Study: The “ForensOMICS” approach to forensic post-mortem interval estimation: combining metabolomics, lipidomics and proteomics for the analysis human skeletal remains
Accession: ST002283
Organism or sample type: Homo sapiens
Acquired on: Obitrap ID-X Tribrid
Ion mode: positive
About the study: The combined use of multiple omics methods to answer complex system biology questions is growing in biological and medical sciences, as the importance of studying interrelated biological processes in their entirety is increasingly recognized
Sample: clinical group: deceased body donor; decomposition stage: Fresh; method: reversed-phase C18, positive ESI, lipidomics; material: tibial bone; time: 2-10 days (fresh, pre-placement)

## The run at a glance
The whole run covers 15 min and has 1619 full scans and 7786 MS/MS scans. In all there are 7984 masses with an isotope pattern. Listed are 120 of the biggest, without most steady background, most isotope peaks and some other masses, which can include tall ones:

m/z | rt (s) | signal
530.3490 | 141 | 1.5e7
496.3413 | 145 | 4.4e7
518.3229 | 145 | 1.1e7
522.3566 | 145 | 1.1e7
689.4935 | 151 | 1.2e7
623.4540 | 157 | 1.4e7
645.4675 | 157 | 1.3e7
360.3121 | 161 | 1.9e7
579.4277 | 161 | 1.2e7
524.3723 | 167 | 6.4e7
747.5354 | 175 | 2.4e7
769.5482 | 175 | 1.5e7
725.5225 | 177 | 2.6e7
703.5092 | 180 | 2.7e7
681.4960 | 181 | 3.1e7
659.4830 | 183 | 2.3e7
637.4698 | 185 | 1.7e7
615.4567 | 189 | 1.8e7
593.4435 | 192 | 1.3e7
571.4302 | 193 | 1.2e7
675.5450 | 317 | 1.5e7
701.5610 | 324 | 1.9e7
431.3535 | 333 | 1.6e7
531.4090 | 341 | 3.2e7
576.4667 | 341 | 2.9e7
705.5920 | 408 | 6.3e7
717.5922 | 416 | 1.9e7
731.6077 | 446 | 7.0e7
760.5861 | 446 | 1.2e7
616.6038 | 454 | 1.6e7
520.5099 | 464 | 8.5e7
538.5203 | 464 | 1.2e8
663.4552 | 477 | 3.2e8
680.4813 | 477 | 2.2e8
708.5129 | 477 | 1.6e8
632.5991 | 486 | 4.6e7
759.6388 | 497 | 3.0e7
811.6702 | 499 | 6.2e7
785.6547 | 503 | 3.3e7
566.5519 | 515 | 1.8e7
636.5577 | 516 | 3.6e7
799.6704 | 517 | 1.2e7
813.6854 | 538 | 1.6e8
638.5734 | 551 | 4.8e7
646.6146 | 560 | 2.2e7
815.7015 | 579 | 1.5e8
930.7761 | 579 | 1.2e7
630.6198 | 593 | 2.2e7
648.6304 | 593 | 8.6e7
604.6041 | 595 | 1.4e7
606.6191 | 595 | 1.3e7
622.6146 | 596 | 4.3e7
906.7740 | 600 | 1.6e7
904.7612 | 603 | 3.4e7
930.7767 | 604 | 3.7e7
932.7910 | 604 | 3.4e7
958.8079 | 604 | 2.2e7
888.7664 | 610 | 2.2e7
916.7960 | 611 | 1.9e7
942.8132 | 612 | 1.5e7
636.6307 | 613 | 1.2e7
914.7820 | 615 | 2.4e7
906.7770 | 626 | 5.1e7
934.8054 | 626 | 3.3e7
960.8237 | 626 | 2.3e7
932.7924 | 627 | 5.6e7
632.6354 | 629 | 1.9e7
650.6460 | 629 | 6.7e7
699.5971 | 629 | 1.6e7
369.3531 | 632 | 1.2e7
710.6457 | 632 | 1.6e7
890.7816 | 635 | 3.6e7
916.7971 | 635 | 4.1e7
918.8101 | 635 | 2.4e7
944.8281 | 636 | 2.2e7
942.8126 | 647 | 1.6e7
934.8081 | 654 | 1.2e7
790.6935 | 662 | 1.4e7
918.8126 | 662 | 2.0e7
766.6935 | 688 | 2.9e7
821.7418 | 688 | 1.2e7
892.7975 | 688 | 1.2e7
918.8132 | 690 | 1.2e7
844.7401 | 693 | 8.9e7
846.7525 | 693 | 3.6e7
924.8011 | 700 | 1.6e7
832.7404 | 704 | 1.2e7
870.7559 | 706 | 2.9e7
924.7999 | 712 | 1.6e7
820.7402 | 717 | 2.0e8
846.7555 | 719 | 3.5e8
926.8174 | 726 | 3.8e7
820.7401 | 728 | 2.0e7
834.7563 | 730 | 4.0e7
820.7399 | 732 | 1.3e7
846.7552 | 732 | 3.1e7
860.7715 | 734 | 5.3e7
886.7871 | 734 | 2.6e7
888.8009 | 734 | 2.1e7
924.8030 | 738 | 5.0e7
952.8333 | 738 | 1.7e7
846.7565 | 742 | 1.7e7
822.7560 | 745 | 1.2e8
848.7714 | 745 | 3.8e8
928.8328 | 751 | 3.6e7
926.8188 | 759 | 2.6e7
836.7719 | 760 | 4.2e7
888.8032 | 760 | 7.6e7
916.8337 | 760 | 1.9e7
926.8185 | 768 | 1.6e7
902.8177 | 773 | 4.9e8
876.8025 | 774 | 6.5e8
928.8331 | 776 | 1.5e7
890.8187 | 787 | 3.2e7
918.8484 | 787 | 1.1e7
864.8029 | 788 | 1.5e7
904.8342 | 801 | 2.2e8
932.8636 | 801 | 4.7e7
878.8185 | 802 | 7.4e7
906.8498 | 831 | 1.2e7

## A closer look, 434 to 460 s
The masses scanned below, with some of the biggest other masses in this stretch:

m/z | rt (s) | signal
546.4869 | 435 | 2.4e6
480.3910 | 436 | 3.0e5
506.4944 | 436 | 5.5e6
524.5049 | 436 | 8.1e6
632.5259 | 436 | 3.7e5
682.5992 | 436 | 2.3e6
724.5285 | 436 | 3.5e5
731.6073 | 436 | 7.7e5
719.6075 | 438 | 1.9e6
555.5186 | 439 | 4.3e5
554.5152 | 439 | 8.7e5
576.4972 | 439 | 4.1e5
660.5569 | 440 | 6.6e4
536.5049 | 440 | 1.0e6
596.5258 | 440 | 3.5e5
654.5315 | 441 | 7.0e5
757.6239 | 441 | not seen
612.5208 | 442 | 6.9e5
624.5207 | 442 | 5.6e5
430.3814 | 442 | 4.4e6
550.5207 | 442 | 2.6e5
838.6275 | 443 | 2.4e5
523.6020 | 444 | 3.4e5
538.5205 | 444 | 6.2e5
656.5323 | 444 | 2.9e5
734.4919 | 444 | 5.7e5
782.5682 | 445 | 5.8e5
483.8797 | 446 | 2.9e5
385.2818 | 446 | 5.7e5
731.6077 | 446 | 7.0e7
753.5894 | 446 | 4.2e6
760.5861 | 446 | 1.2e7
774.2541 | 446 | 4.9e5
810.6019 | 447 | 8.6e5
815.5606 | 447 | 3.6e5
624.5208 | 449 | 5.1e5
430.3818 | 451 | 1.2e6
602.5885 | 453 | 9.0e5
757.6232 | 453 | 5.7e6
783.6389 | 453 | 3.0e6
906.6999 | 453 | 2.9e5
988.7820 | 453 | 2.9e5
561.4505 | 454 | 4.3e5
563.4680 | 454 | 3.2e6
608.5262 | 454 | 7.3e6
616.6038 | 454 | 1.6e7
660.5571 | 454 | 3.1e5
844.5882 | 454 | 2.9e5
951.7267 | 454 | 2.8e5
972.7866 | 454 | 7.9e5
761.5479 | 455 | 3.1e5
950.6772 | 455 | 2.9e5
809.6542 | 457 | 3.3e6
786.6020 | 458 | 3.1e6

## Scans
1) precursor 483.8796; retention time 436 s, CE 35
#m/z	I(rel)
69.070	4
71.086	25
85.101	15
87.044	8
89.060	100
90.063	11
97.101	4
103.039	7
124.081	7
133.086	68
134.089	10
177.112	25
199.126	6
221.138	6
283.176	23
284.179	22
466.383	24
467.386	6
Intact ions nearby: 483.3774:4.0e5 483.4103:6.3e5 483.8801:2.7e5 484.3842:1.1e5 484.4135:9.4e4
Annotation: Fragments with one fitting formula: 103.039 C4H7O3+, 89.060 C4H9O2+, 87.044 C4H7O2+, 85.101 C6H13+, 71.086 C5H11+. Commonly read as 89.060 (polyethylene glycol unit), though other structures fit. The spectrum may be mixed.

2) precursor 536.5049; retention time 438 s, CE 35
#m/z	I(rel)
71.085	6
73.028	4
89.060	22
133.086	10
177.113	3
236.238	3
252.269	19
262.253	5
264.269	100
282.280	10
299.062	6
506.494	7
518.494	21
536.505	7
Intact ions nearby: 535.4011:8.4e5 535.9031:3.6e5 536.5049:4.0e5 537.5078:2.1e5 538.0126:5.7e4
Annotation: ceramide; Cer 18:1;O2/16:1; C34H65NO3; [M+H]+.
Peaks: 71.085 C5H11+; 73.028 C3H5O2+; 252.269 C17H34N+; 262.253 C18H32N+; 264.269 C18H34N+; 282.280 C18H36NO+; 506.494 C33H64NO2+ (loss of CH2O); 518.494 C34H64NO2+ (loss of H2O); 536.505 C34H66NO3+ (precursor)

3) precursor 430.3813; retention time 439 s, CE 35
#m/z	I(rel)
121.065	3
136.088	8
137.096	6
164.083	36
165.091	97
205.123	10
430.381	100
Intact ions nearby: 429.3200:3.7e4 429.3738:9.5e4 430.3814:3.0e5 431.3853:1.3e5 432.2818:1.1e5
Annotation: Fragments with one fitting formula: 165.091 C10H13O2+, 137.096 C9H13O+. Ranked ion formulas (unconfirmed): C25H53NO2P+, score 0.23.

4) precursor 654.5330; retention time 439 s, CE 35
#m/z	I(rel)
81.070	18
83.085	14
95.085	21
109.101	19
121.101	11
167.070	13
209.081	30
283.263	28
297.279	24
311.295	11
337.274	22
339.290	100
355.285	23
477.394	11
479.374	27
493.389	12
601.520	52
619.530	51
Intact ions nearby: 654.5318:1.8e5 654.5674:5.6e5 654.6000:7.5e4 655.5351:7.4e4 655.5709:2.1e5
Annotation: Fragments with one fitting formula: 121.101 C9H13+, 109.101 C8H13+, 95.085 C7H11+, 83.085 C6H11+, 81.070 C6H9+. The spectrum may be mixed.

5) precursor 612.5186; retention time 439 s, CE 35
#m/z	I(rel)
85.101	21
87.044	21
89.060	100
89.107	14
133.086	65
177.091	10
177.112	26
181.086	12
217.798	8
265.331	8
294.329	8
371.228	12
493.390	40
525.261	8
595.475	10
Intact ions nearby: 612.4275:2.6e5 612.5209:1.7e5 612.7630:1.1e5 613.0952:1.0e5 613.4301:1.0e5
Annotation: Fragments with one fitting formula: 89.107 C4H13N2+, 89.060 C4H9O2+, 87.044 C4H7O2+, 85.101 C6H13+. Commonly read as 89.060 (polyethylene glycol unit), though other structures fit. The spectrum may be mixed.

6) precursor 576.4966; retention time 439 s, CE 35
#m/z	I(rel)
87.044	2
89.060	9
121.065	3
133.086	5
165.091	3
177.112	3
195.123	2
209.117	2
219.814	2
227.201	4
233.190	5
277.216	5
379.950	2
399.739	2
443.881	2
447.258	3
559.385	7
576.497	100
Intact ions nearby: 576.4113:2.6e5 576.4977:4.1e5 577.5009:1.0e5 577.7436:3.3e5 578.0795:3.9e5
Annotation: Likely the lipid Cer 34:1;O3 (C34H67NO4, [M+Na]+). This ion alone may not settle the call. (p = 0.88).
Peaks: 87.044 C4H7O2+; 121.065 C8H9O+; 165.091 C10H13O2+; 209.117 C12H17O3+; 227.201 C14H27O2+; 233.190 C16H25O+; 277.216 C18H29O2+; 576.497 C34H67NNaO4+ (precursor)

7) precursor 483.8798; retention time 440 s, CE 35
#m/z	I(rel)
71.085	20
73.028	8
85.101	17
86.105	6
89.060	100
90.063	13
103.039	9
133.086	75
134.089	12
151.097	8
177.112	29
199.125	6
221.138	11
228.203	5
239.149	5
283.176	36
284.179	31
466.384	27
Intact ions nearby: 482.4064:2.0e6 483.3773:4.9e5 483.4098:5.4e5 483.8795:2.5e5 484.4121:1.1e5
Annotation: Fragments with one fitting formula: 151.097 C6H15O4+, 103.039 C4H7O3+, 89.060 C4H9O2+, 85.101 C6H13+, 73.028 C3H5O2+, 71.085 C5H11+. Commonly read as 89.060 (polyethylene glycol unit), though other structures fit. The spectrum may be mixed.

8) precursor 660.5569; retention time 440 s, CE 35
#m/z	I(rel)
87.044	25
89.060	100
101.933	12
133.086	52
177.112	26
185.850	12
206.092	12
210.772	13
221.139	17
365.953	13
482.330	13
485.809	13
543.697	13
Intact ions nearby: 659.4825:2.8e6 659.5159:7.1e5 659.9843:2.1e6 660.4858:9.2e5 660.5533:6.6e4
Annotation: Best ion formula, uncertain: C41H74NO5+. This ion alone may not settle the call. (p = 0.74) The spectrum may be mixed.
Peaks: 87.044 C4H7O2+

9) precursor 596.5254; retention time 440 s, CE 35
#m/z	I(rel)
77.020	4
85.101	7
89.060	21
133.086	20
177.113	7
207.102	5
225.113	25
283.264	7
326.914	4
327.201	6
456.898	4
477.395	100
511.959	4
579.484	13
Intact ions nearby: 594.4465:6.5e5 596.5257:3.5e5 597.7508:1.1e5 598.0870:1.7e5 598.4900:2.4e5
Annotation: Fragments with one fitting formula: 89.060 C4H9O2+, 85.101 C6H13+. Commonly read as 89.060 (polyethylene glycol unit), though other structures fit.

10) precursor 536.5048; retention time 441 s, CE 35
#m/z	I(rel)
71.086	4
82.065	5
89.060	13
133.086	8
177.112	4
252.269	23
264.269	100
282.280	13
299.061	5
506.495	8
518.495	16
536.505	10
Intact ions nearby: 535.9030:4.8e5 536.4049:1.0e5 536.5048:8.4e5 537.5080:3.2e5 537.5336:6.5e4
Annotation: Level 3: Cer 18:1;O2/16:1 | C34H65NO3 | [M+H]+. Double-bond positions are not determined.
Peaks: 82.065 C5H8N+; 252.269 C17H34N+; 264.269 C18H34N+; 282.280 C18H36NO+; 506.495 C33H64NO2+ (loss of CH2O); 518.495 C34H64NO2+ (loss of H2O); 536.505 C34H66NO3+ (precursor)

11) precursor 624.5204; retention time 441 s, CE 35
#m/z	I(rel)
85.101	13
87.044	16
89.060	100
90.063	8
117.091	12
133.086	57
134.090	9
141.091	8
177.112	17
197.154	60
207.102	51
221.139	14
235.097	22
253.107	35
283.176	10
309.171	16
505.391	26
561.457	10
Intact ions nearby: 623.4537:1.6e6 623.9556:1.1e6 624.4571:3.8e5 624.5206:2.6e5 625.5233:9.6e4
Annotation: Fragments with one fitting formula: 141.091 C8H13O2+, 117.091 C6H13O2+, 89.060 C4H9O2+, 87.044 C4H7O2+, 85.101 C6H13+. Commonly read as 89.060 (polyethylene glycol unit), though other structures fit. The spectrum may be mixed.

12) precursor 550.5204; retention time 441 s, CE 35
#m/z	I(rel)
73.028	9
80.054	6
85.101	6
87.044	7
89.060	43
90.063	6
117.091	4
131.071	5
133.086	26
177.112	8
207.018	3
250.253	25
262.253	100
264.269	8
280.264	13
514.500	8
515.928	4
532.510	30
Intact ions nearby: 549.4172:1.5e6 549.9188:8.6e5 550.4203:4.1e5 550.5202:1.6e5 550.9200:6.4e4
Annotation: A weak lead: Cer 35:2;O2, C35H67NO3, [M+H]+. (p = 0.60) The spectrum may be mixed.
Peaks: 73.028 C3H5O2+; 85.101 C6H13+; 87.044 C4H7O2+; 131.071 C6H11O3+; 250.253 C17H32N+; 262.253 C18H32N+; 264.269 C18H34N+; 280.264 C18H34NO+; 514.500 C35H64NO+ (loss of 2 H2O); 532.510 C35H66NO2+ (loss of H2O)

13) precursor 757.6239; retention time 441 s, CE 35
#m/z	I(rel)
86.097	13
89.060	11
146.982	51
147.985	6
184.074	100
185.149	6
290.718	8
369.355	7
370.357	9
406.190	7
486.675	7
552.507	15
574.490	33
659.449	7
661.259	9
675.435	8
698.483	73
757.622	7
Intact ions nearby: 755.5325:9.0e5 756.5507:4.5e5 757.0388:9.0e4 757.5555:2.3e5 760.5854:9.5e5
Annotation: Lipid SM 38:2;O2 (C43H85N2O6P, [M+H]+); chains and positions are not fixed.

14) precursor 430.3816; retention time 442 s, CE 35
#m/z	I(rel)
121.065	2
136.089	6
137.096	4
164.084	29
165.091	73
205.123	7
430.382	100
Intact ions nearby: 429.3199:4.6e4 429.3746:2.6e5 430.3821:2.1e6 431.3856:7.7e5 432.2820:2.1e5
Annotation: Fragments with one fitting formula: 165.091 C10H13O2+. Ranked ion formulas (unconfirmed): C25H53NO2P+, score 0.25. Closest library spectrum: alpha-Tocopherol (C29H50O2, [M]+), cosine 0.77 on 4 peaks; too weak to name it.

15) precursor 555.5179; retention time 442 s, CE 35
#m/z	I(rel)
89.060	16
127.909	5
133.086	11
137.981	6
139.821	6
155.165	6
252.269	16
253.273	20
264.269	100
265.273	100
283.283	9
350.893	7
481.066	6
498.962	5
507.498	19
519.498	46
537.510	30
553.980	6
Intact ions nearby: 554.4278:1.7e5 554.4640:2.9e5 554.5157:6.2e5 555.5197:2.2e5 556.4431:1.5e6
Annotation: The ion is C34H68NO4+. The selected precursor is its M+1 isotope peak.

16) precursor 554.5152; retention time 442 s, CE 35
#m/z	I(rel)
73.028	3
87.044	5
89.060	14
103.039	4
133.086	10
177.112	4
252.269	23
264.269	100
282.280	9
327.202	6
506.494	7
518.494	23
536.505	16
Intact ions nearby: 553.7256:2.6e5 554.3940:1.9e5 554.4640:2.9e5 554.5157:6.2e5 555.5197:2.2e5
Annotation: Elutes with scan 6, and together they fit one molecule, C34H67NO4, as [M+Na]+ there and [M+H]+ here. So this ion is probably C34H68NO4+.
Peaks: 87.044 C4H7O2+; 252.269 C17H34N+; 264.269 C18H34N+; 282.280 C18H36NO+; 506.494 C33H64NO2+ (loss of CH4O2); 518.494 C34H64NO2+ (loss of 2 H2O); 536.505 C34H66NO3+ (loss of H2O)

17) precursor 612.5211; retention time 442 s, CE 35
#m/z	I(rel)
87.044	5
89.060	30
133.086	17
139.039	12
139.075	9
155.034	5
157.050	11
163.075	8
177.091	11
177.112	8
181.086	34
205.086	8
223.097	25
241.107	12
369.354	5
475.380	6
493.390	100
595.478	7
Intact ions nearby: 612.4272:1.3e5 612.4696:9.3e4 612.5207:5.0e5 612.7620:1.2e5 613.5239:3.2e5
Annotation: Fragments with one fitting formula: 157.050 C7H9O4+, 139.039 C7H7O3+, 89.060 C4H9O2+. Commonly read as 89.060 (polyethylene glycol unit), though other structures fit.

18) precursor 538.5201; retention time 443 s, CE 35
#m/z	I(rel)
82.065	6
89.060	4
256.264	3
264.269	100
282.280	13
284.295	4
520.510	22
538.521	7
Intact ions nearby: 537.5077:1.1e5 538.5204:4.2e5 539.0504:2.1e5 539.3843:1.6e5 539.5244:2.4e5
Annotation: The fragments point to ceramide: Cer 18:1;O2/16:0, C34H67NO3, [M+H]+.
Peaks: 82.065 C5H8N+; 264.269 C18H34N+; 282.280 C18H36NO+; 520.510 C34H66NO2+ (loss of H2O); 538.521 C34H68NO3+ (precursor)

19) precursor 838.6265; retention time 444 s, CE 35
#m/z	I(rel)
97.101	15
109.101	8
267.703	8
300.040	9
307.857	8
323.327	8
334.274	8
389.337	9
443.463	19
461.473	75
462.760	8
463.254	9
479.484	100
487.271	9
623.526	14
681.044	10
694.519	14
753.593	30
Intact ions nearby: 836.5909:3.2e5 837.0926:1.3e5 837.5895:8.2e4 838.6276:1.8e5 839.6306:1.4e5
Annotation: Best ion formula, uncertain: C44H88NO13+. (p = 0.64).
Peaks: 97.101 C7H13+; 109.101 C8H13+; 334.274 C21H36NO2+; 443.463 C32H59+; 461.473 C32H61O+; 479.484 C32H63O2+
Ranked candidates for C44H84O13 [M+NH4]+: CCCCCCCCCCCCCCCC(O)C(CCCCCCCCCCCCCC)C(=O)OCC1OC(OC2OC(CO)C(O)C(O)C2O)C(O)C(O)C1O: 40%; something else: 60%

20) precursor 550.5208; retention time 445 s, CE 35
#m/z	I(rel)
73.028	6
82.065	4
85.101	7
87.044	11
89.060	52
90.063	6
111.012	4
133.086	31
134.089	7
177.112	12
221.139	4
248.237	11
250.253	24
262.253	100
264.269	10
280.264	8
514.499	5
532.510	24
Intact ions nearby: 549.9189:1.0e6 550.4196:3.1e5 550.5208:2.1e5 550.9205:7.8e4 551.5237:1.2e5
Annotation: A weak lead: Cer 35:2;O2, C35H67NO3, [M+H]+. (p = 0.60) The spectrum may be mixed.
Peaks: 73.028 C3H5O2+; 85.101 C6H13+; 87.044 C4H7O2+; 248.237 C17H30N+; 250.253 C17H32N+; 262.253 C18H32N+; 264.269 C18H34N+; 280.264 C18H34NO+; 514.499 C35H64NO+ (loss of 2 H2O); 532.510 C35H66NO2+ (loss of H2O)

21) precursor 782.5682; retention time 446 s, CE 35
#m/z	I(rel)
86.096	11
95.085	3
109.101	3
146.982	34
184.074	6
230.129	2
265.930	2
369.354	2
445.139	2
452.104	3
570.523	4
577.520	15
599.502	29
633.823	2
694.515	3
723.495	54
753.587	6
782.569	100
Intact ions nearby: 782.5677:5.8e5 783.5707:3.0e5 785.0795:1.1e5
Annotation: Likely the lipid PC 34:1 (C42H82NO8P, [M+Na]+). (p = 0.77).
Peaks: 86.096 C5H12N+; 95.085 C7H11+; 109.101 C8H13+; 146.982 C2H5NaO4P+; 577.520 C37H69O4+; 723.495 C39H73NaO8P+ (loss of C3H9N); 782.569 C42H82NNaO8P+ (precursor)

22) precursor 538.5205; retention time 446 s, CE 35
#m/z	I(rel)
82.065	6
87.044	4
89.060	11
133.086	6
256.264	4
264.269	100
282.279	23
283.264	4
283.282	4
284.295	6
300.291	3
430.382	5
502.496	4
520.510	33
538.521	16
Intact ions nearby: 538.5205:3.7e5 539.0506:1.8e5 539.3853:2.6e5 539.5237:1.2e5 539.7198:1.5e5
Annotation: ceramide; Cer 18:1;O2/16:0; C34H67NO3; [M+H]+. Double-bond positions are not determined.
Peaks: 82.065 C5H8N+; 264.269 C18H34N+; 282.279 C18H36NO+; 284.295 C18H38NO+; 520.510 C34H66NO2+ (loss of H2O); 538.521 C34H68NO3+ (precursor)

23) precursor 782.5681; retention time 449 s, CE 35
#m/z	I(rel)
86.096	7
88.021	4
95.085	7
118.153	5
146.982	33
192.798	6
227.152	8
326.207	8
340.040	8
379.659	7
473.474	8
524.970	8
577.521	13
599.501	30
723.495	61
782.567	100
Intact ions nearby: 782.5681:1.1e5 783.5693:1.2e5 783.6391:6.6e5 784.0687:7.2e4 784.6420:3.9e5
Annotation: [M+Na]+ of C42H82NO8P. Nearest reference: PC 34:1; the fit is partial. Sum composition; the individual chains are not resolved.
Peaks: 86.096 C5H12N+; 146.982 C2H5NaO4P+; 577.521 C37H69O4+; 723.495 C39H73NaO8P+ (loss of C3H9N); 782.567 C42H82NNaO8P+ (precursor)

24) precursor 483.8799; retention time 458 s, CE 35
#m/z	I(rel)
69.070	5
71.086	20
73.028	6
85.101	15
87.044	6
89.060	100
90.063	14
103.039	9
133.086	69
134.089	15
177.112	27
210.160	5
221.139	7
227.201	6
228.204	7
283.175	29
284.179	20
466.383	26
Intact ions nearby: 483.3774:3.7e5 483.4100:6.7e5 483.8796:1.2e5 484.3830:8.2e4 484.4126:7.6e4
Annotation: Fragments with one fitting formula: 103.039 C4H7O3+, 89.060 C4H9O2+, 87.044 C4H7O2+, 85.101 C6H13+, 73.028 C3H5O2+, 71.086 C5H11+, 69.070 C5H9+. Commonly read as 89.060 (polyethylene glycol unit), though other structures fit. The spectrum may be mixed.

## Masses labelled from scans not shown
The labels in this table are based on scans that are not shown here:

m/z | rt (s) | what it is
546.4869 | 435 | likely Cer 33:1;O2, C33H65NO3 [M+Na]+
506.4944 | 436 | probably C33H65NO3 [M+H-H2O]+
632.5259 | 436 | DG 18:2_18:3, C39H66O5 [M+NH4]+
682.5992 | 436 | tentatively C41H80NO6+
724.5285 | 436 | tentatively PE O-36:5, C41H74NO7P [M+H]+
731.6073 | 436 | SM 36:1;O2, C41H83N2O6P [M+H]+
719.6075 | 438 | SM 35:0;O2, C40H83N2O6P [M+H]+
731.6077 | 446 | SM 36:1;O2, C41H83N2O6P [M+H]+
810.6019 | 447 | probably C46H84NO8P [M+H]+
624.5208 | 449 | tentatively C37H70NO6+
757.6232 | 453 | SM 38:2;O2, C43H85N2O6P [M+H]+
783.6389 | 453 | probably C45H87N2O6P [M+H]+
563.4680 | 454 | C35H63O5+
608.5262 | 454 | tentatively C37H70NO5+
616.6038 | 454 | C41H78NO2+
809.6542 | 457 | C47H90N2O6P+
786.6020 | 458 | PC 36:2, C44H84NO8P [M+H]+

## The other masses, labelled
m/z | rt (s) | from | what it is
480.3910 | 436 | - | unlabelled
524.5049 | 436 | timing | probably [M+H]+ of the molecule that gives 546.4869 (likely Cer 33:1;O2)
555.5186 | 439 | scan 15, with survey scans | probably an isotope peak of 554.5152
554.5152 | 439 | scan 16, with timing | probably [M+H]+ of the molecule that gives 576.4972 (likely Cer 34:1;O3)
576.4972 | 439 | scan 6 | likely Cer 34:1;O3, C34H67NO4 [M+Na]+
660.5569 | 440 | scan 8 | tentatively C41H74NO5+ (the spectrum may be mixed)
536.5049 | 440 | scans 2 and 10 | Cer 18:1;O2/16:1, C34H65NO3 [M+H]+
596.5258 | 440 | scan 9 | unlabelled
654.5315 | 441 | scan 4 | unlabelled
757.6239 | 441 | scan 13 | likely SM 38:2;O2, C43H85N2O6P [M+H]+ (not in the survey scan, so doubtful)
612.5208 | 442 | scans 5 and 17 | unlabelled
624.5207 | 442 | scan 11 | unlabelled
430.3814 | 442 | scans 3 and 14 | unlabelled
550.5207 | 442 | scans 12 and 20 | tentatively Cer 35:2;O2, C35H67NO3 [M+H]+ (the spectrum may be mixed)
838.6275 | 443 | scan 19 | tentatively C44H88NO13+
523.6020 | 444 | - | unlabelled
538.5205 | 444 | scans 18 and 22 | Cer 18:1;O2/16:0, C34H67NO3 [M+H]+
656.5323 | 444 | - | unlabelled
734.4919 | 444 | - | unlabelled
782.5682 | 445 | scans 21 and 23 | likely PC 34:1, C42H82NO8P [M+Na]+
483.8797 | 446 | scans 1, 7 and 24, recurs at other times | unlabelled (perhaps background, or a peak's tail)
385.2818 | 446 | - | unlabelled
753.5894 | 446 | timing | probably [M+Na]+ of the molecule that gives 731.6077 (SM 36:1;O2)
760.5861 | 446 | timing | probably [M+H]+ of the molecule that gives 782.5682 (likely PC 34:1)
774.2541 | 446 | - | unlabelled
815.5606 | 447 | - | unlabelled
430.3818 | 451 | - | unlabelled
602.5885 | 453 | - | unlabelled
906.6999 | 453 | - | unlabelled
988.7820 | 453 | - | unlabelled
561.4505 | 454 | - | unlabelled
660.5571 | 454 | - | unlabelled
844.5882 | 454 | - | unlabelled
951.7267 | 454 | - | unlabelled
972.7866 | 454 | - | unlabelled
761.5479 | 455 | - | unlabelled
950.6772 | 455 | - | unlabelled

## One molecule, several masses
- At 435 s, 2 masses probably come from one molecule, likely Cer 33:1;O2 (C33H65NO3): 546.4869 [M+Na]+ and 524.5049 [M+H]+.
- At 439 s, 2 masses probably come from one molecule, likely Cer 34:1;O3 (C34H67NO4): 576.4972 [M+Na]+ and 554.5152 [M+H]+.
- At 445 s, 2 masses probably come from one molecule, likely PC 34:1 (C42H82NO8P): 782.5682 [M+Na]+ and 760.5861 [M+H]+.
- At 446 s, 2 masses probably come from one molecule, SM 36:1;O2 (C41H83N2O6P): 731.6077 [M+H]+ and 753.5894 [M+Na]+.